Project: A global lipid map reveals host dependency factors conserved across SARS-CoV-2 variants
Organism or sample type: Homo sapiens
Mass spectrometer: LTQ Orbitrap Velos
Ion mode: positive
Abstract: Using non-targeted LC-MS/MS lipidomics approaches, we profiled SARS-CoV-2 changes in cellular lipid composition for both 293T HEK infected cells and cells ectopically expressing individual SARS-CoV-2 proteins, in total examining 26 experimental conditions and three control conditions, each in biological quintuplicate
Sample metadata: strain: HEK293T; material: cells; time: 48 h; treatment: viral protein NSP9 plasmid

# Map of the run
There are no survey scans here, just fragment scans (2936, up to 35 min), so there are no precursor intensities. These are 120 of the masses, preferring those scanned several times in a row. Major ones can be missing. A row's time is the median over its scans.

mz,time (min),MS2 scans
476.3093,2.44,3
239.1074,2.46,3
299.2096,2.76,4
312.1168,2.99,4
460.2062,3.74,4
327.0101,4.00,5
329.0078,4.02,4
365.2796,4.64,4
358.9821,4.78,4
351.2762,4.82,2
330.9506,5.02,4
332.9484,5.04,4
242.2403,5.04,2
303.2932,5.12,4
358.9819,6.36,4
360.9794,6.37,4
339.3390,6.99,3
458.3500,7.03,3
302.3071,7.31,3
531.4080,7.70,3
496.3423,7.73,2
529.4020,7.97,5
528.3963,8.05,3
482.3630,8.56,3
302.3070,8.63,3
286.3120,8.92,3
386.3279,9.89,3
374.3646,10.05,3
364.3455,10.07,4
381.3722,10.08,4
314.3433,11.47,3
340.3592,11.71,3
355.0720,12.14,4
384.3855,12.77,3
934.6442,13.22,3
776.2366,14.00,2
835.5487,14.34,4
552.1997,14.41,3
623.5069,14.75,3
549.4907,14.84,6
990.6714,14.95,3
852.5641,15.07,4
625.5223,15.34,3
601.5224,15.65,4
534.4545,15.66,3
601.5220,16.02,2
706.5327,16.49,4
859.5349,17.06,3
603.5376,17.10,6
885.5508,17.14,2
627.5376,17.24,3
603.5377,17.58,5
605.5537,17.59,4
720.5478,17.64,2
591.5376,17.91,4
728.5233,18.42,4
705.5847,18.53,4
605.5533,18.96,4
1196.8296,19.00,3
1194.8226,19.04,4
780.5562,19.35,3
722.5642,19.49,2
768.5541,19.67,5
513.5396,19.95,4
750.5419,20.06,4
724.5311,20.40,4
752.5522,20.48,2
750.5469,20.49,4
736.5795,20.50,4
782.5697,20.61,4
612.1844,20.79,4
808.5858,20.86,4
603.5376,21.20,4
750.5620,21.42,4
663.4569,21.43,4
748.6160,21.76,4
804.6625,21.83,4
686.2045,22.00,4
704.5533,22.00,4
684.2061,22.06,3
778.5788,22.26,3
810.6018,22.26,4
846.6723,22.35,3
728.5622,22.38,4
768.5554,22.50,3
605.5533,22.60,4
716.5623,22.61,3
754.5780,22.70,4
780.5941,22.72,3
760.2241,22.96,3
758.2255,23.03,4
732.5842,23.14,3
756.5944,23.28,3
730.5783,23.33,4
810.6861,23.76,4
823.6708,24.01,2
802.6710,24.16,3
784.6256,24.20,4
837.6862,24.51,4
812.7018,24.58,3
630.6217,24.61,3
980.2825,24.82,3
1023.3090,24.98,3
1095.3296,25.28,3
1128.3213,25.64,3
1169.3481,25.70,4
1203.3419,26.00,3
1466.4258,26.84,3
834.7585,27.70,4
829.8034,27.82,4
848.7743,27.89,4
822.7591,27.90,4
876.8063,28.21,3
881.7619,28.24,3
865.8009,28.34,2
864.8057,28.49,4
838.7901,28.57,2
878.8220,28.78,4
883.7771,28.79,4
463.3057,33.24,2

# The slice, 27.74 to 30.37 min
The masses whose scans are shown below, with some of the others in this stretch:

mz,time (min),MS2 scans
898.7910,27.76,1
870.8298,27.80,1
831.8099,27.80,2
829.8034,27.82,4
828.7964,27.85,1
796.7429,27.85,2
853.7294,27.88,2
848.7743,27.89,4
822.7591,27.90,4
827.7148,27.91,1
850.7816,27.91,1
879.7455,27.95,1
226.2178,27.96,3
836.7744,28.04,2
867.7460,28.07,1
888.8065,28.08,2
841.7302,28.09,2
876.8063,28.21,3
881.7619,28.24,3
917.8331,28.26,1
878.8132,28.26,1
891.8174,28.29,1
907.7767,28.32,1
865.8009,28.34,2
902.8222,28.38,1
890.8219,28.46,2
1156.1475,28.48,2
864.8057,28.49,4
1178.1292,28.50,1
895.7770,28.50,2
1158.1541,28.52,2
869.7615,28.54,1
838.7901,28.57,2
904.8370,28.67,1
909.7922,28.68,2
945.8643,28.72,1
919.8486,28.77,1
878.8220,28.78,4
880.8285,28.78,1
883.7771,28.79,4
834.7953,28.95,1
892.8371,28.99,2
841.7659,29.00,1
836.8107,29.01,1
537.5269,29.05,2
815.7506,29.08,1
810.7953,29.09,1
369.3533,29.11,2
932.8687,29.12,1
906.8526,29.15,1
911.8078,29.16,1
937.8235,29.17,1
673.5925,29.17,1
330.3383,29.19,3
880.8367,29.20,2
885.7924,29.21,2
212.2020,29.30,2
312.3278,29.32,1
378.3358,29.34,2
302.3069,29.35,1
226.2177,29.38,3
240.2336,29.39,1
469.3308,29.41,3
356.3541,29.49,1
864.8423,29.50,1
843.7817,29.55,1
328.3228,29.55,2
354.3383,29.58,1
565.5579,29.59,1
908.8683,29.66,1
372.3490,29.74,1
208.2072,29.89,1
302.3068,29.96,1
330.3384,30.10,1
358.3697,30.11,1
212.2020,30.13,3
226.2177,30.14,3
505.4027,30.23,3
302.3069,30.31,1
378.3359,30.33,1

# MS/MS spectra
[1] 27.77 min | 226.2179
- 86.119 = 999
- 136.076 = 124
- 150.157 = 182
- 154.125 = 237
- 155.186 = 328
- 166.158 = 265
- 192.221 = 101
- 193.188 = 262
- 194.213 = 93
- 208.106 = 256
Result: Tentative composition C14H28NO+. A better scan would help confirm this. Much of the strong signal is not assigned to this ion.

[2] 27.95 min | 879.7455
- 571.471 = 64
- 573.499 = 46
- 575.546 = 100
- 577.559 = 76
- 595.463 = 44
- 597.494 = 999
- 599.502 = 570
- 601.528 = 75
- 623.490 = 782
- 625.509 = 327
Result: Tentative composition C55H100NaO6+. Much of the strong signal is not assigned to this ion.

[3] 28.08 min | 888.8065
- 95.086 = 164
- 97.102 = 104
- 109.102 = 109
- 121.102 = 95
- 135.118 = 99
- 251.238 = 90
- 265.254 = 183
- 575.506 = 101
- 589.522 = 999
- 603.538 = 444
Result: triacylglycerol; TG 53:3; C56H102O6; [M+NH4]+. Only the total of carbons and double bonds is known.
Annotated peaks:
  603.538 = C39H71O4+
  589.522 = C38H69O4+
  575.506 = C37H67O4+
  265.254 = C18H33O+
  251.238 = C17H31O+
  135.118 = C10H15+
  121.102 = C9H13+
  109.102 = C8H13+
  97.102 = C7H13+
  95.086 = C7H11+

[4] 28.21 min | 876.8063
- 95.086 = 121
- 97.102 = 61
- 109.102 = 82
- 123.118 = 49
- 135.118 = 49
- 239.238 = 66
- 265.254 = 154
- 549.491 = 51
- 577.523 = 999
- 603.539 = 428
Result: Level 3: TG 52:2 | C55H102O6 | [M+NH4]+.
Annotated peaks:
  603.539 = C39H71O4+
  577.523 = C37H69O4+
  549.491 = C35H65O4+
  265.254 = C18H33O+
  239.238 = C16H31O+
  135.118 = C10H15+
  123.118 = C9H15+
  109.102 = C8H13+
  97.102 = C7H13+
  95.086 = C7H11+

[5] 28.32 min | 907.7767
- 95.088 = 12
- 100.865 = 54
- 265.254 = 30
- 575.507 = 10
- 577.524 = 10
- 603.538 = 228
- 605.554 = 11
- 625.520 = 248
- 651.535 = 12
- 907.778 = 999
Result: C57H104NaO6+; most likely C57H104O6 as [M+Na]+. No structure assigned. Estimated probability 0.96.
Annotated peaks:
  907.778 = C57H104NaO6+ (precursor)
  651.535 = C41H72NaO4+
  625.520 = C39H70NaO4+
  605.554 = C39H73O4+
  603.538 = C39H71O4+
  265.254 = C18H33O+

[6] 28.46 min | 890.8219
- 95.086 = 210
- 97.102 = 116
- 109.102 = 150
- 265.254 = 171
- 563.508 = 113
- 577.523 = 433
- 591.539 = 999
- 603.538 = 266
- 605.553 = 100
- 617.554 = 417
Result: Lipid: TG 53:2 (C56H104O6, [M+NH4]+).
Annotated peaks:
  617.554 = C40H73O4+
  605.553 = C39H73O4+
  603.538 = C39H71O4+
  591.539 = C38H71O4+
  577.523 = C37H69O4+
  563.508 = C36H67O4+
  265.254 = C18H33O+
  109.102 = C8H13+
  97.102 = C7H13+
  95.086 = C7H11+

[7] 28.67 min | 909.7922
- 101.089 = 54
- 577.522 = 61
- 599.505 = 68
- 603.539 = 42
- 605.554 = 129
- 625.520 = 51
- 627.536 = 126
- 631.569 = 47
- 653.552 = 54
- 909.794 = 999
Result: C57H106NaO6+; most likely C57H106O6 as [M+Na]+. No structure assigned. Estimated probability 0.94.
Annotated peaks:
  909.794 = C57H106NaO6+ (precursor)
  653.552 = C41H74NaO4+
  631.569 = C41H75O4+
  627.536 = C39H72NaO4+
  625.520 = C39H70NaO4+
  605.554 = C39H73O4+
  603.539 = C39H71O4+
  599.505 = C37H68NaO4+
  577.522 = C37H69O4+

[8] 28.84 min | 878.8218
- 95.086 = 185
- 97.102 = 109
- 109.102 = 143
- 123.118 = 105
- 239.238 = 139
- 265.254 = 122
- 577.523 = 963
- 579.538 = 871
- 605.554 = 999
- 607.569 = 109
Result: Lipid: TG 52:1 (C55H104O6, [M+NH4]+).
Annotated peaks:
  607.569 = C39H75O4+
  605.554 = C39H73O4+
  579.538 = C37H71O4+
  577.523 = C37H69O4+
  265.254 = C18H33O+
  239.238 = C16H31O+
  123.118 = C9H15+
  109.102 = C8H13+
  97.102 = C7H13+
  95.086 = C7H11+

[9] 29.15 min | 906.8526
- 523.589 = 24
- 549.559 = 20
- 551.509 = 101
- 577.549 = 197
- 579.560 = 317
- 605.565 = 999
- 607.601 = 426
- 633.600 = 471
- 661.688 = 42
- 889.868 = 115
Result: Tentative composition C57H112NO6+.

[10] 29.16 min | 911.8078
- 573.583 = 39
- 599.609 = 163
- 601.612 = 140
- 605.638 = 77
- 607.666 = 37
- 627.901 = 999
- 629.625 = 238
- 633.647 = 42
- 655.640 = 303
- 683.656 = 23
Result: Ion formula C57H108NaO6+; adduct and structure open. A better scan would help confirm this.

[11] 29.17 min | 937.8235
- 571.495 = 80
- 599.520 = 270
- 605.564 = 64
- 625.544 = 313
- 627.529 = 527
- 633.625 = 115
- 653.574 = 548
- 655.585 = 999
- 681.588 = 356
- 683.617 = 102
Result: Ion formula C59H110NaO6+; adduct and structure open. A better scan would help confirm this.

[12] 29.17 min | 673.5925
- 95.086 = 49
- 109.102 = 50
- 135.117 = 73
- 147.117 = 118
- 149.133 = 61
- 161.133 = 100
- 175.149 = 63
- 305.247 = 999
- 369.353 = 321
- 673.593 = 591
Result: C45H78NaO2+; most likely C45H78O2 as [M+Na]+. No structure assigned. Estimated probability 0.97. Class: Steroids and steroid derivatives.
Annotated peaks:
  673.593 = C45H78NaO2+ (precursor)
  369.353 = C27H45+
  305.247 = C18H34NaO2+
  175.149 = C13H19+
  161.133 = C12H17+
  149.133 = C11H17+
  147.117 = C11H15+
  135.117 = C10H15+
  109.102 = C8H13+
  95.086 = C7H11+

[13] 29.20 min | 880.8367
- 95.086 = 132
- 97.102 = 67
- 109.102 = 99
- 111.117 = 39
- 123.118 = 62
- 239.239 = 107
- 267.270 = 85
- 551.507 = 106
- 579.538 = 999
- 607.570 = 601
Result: Level 3: TG 52:0 | C55H106O6 | [M+NH4]+.
Annotated peaks:
  607.570 = C39H75O4+
  579.538 = C37H71O4+
  551.507 = C35H67O4+
  267.270 = C18H35O+
  239.239 = C16H31O+
  123.118 = C9H15+
  109.102 = C8H13+
  97.102 = C7H13+
  95.086 = C7H11+

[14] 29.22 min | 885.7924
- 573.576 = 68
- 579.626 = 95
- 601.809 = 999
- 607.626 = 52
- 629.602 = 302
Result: Appears at about the same time as scan 13, and the two masses fit one molecule, C55H106O6, as [M+NH4]+ there and [M+Na]+ here. That would make the ion C55H106NaO6+.

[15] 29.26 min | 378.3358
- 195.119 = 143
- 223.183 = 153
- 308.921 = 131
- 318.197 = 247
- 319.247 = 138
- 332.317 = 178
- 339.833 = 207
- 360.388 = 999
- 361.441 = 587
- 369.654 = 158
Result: Tentative composition C22H45NNaO2+. This ion alone may not settle the call. Much of the strong signal is not assigned to this ion.

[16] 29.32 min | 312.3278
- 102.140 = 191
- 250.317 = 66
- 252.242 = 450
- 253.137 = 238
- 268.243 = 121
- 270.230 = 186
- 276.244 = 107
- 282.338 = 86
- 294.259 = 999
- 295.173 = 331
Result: Ion formula C20H42NO+; adduct and structure open. A better scan would help confirm this. Much of the strong signal is not assigned to this ion.

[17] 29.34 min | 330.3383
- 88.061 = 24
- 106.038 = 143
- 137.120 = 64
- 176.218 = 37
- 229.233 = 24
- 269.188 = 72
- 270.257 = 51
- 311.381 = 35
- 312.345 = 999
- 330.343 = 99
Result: Tentative composition C20H44NO2+. Much of the strong signal is not assigned to this ion.

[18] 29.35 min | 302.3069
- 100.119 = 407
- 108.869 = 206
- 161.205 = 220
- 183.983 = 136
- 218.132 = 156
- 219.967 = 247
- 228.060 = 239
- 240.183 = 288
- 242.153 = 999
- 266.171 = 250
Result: Tentative composition C18H40NO2+. Much of the strong signal is not assigned to this ion.

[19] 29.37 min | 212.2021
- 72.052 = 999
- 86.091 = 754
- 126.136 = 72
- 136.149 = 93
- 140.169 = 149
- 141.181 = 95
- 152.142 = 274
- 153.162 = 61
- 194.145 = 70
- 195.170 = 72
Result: Tentative composition C13H26NO+. A better scan would help confirm this. Much of the strong signal is not assigned to this ion.

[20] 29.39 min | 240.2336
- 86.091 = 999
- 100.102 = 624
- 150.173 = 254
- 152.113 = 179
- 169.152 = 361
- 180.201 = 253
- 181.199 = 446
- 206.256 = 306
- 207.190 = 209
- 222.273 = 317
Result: Tentative composition C15H30NO+. A better scan would help confirm this. Much of the strong signal is not assigned to this ion.

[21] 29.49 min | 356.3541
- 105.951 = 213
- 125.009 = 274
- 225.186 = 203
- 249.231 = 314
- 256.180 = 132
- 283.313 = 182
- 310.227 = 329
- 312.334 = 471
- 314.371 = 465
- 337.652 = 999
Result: Tentative composition C22H46NO2+. Much of the strong signal is not assigned to this ion.

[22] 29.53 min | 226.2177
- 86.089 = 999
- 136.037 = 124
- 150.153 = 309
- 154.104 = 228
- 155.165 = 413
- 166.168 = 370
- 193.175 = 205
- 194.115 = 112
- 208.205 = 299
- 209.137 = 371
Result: Tentative composition C14H28NO+. A better scan would help confirm this. Much of the strong signal is not assigned to this ion.

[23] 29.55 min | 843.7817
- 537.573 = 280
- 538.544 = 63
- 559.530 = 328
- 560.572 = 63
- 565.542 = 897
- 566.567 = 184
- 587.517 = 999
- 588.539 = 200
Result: Tentative composition C53H104NaO5+. This ion alone may not settle the call.

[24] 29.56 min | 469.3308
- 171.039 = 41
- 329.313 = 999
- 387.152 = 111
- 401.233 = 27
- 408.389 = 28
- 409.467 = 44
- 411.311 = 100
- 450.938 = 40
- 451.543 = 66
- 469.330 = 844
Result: Tentative composition C28H46NaO4+. A better scan would help confirm this. Much of the strong signal is not assigned to this ion.

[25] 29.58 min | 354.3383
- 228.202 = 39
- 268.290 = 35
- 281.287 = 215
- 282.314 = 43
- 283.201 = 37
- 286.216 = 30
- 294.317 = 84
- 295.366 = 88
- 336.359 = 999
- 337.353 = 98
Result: Tentative composition C22H44NO2+. Much of the strong signal is not assigned to this ion.

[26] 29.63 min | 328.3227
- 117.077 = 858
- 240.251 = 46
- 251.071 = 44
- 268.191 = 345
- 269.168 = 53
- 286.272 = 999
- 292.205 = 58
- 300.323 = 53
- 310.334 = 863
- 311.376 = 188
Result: Tentative composition C20H42NO2+.

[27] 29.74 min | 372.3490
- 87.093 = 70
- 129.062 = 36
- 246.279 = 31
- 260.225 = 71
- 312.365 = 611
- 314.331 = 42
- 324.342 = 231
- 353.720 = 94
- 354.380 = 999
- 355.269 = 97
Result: Tentative composition C22H46NO3+. Much of the strong signal is not assigned to this ion.

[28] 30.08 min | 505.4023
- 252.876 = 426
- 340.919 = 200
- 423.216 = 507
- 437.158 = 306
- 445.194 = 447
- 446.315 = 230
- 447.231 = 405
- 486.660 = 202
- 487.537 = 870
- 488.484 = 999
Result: Tentative composition C30H53N2O4+. A better scan would help confirm this. Much of the strong signal is not assigned to this ion.

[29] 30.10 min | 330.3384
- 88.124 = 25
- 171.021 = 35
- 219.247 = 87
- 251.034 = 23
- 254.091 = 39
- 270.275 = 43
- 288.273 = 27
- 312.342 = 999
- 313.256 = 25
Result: Ion formula C20H44NO2+; adduct and structure open. A better scan would help confirm this. Much of the strong signal is not assigned to this ion.

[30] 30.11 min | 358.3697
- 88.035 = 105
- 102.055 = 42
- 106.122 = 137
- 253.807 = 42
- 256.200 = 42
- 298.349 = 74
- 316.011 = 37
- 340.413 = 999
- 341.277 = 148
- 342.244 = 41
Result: Ion formula C22H48NO2+; adduct and structure open. A better scan would help confirm this.

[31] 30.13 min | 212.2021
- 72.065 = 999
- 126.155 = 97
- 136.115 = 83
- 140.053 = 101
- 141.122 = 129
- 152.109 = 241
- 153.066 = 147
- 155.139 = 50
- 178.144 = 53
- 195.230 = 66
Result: Tentative composition C13H26NO+. Much of the strong signal is not assigned to this ion.

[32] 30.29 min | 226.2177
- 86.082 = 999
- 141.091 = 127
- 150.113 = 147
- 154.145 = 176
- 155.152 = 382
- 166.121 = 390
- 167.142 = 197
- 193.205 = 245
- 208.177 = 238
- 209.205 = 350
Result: Tentative composition C14H28NO+. A better scan would help confirm this. Much of the strong signal is not assigned to this ion.

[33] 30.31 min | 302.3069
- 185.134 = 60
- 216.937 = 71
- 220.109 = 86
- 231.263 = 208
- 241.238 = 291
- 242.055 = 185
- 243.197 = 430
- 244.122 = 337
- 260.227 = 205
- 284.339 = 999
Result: Ion formula C18H40NO2+; adduct and structure open. Much of the strong signal is not assigned to this ion.

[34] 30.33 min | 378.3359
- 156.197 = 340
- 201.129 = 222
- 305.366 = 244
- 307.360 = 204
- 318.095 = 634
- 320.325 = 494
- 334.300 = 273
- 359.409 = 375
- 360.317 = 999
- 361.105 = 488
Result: Ion formula C22H45NNaO2+; adduct and structure open. This ion alone may not settle the call. Much of the strong signal is not assigned to this ion.

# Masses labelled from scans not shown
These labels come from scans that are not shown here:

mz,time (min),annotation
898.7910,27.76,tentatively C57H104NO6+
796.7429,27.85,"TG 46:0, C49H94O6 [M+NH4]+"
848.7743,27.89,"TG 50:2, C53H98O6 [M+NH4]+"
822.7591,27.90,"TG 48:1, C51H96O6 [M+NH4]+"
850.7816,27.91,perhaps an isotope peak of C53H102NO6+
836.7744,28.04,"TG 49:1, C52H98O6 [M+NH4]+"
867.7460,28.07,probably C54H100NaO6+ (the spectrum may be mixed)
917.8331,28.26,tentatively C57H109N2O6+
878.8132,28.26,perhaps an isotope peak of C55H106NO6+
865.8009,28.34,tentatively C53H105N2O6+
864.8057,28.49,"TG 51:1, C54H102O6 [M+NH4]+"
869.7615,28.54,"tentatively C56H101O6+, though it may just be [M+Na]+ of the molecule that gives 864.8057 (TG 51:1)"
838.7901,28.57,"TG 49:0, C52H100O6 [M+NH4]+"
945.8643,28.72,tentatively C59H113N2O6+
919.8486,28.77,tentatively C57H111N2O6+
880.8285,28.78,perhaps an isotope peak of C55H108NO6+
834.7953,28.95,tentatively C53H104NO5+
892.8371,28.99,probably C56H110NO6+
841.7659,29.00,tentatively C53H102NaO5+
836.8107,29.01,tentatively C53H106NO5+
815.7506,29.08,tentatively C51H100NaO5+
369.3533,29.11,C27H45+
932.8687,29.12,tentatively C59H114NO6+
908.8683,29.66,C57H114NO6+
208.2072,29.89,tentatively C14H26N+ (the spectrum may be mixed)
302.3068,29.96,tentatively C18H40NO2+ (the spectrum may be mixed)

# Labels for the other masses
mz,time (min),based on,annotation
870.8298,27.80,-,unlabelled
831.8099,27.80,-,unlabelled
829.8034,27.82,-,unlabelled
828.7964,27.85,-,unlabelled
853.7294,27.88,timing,probably [M+Na]+ of the molecule that gives 848.7743 (TG 50:2)
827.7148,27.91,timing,probably [M+Na]+ of the molecule that gives 822.7591 (TG 48:1)
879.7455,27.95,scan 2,tentatively C55H100NaO6+ (the spectrum may be mixed)
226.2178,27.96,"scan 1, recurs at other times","tentatively C14H28NO+ (the spectrum may be mixed) (perhaps background, or a peak's tail)"
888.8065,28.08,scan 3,"TG 53:3, C56H102O6 [M+NH4]+"
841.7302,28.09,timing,probably [M+Na]+ of the molecule that gives 836.7744 (TG 49:1)
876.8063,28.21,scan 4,"TG 52:2, C55H102O6 [M+NH4]+"
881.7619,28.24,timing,probably [M+Na]+ of the molecule that gives 876.8063 (TG 52:2)
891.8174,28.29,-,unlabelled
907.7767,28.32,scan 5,probably C57H104O6 [M+Na]+
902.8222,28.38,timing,probably [M+NH4]+ of the molecule that gives 907.7767 (C57H104O6)
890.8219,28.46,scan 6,"TG 53:2, C56H104O6 [M+NH4]+"
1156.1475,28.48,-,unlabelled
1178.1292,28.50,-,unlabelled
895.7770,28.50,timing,probably [M+Na]+ of the molecule that gives 890.8219 (TG 53:2)
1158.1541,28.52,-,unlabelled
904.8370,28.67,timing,probably [M+NH4]+ of the molecule that gives 909.7922 (C57H106O6)
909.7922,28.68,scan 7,probably C57H106O6 [M+Na]+
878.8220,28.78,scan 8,"TG 52:1, C55H104O6 [M+NH4]+"
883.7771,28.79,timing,probably [M+Na]+ of the molecule that gives 878.8220 (TG 52:1)
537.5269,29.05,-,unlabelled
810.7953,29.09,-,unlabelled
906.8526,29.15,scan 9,tentatively C57H112NO6+
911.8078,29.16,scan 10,probably C57H108NaO6+
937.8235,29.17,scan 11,probably C59H110NaO6+
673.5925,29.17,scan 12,probably C45H78O2 [M+Na]+
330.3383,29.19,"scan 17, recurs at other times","tentatively C20H44NO2+ (the spectrum may be mixed) (perhaps background, or a peak's tail)"
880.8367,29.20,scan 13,"TG 52:0, C55H106O6 [M+NH4]+"
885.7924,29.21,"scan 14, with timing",probably [M+Na]+ of the molecule that gives 880.8367 (TG 52:0)
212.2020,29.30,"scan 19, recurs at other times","tentatively C13H26NO+ (the spectrum may be mixed) (perhaps background, or a peak's tail)"
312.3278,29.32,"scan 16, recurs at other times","probably C20H42NO+ (the spectrum may be mixed) (perhaps background, or a peak's tail)"
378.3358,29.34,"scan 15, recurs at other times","tentatively C22H45NNaO2+ (the spectrum may be mixed) (perhaps background, or a peak's tail)"
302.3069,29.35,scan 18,tentatively C18H40NO2+ (the spectrum may be mixed)
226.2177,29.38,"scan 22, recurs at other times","tentatively C14H28NO+ (the spectrum may be mixed) (perhaps background, or a peak's tail)"
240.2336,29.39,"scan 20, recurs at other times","tentatively C15H30NO+ (the spectrum may be mixed) (perhaps background, or a peak's tail)"
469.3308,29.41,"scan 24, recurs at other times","tentatively C28H46NaO4+ (the spectrum may be mixed) (perhaps background, or a peak's tail)"
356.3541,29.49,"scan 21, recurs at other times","tentatively C22H46NO2+ (the spectrum may be mixed) (perhaps background, or a peak's tail)"
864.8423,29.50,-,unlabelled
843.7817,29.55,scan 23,tentatively C53H104NaO5+
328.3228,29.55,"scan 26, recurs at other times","tentatively C20H42NO2+ (perhaps background, or a peak's tail)"
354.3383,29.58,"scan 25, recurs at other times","tentatively C22H44NO2+ (the spectrum may be mixed) (perhaps background, or a peak's tail)"
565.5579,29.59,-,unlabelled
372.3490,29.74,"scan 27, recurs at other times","tentatively C22H46NO3+ (the spectrum may be mixed) (perhaps background, or a peak's tail)"
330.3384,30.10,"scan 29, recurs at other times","probably C20H44NO2+ (the spectrum may be mixed) (perhaps background, or a peak's tail)"
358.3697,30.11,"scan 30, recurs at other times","probably C22H48NO2+ (perhaps background, or a peak's tail)"
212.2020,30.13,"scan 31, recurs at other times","tentatively C13H26NO+ (the spectrum may be mixed) (perhaps background, or a peak's tail)"
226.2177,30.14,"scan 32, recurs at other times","tentatively C14H28NO+ (the spectrum may be mixed) (perhaps background, or a peak's tail)"
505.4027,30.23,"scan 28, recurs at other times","tentatively C30H53N2O4+ (the spectrum may be mixed) (perhaps background, or a peak's tail)"
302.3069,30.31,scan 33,probably C18H40NO2+ (the spectrum may be mixed)
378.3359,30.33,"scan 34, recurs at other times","probably C22H45NNaO2+ (the spectrum may be mixed) (perhaps background, or a peak's tail)"

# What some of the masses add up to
- At 27.89 min, 2 masses probably come from one molecule, TG 50:2 (C53H98O6): 848.7743 [M+NH4]+ and 853.7294 [M+Na]+.
- At 27.90 min, 2 masses probably come from one molecule, TG 48:1 (C51H96O6): 822.7591 [M+NH4]+ and 827.7148 [M+Na]+.
- At 28.04 min, 2 masses probably come from one molecule, TG 49:1 (C52H98O6): 836.7744 [M+NH4]+ and 841.7302 [M+Na]+.
- At 28.21 min, 2 masses probably come from one molecule, TG 52:2 (C55H102O6): 876.8063 [M+NH4]+ and 881.7619 [M+Na]+.
- At 28.32 min, 2 masses probably come from one molecule, C57H104O6: 907.7767 [M+Na]+ and 902.8222 [M+NH4]+.
- At 28.46 min, 2 masses probably come from one molecule, TG 53:2 (C56H104O6): 890.8219 [M+NH4]+ and 895.7770 [M+Na]+.
- At 28.68 min, 2 masses probably come from one molecule, C57H106O6: 909.7922 [M+Na]+ and 904.8370 [M+NH4]+.
- At 28.78 min, 2 masses probably come from one molecule, TG 52:1 (C55H104O6): 878.8220 [M+NH4]+ and 883.7771 [M+Na]+.
- At 29.20 min, 2 masses probably come from one molecule, TG 52:0 (C55H106O6): 880.8367 [M+NH4]+ and 885.7924 [M+Na]+.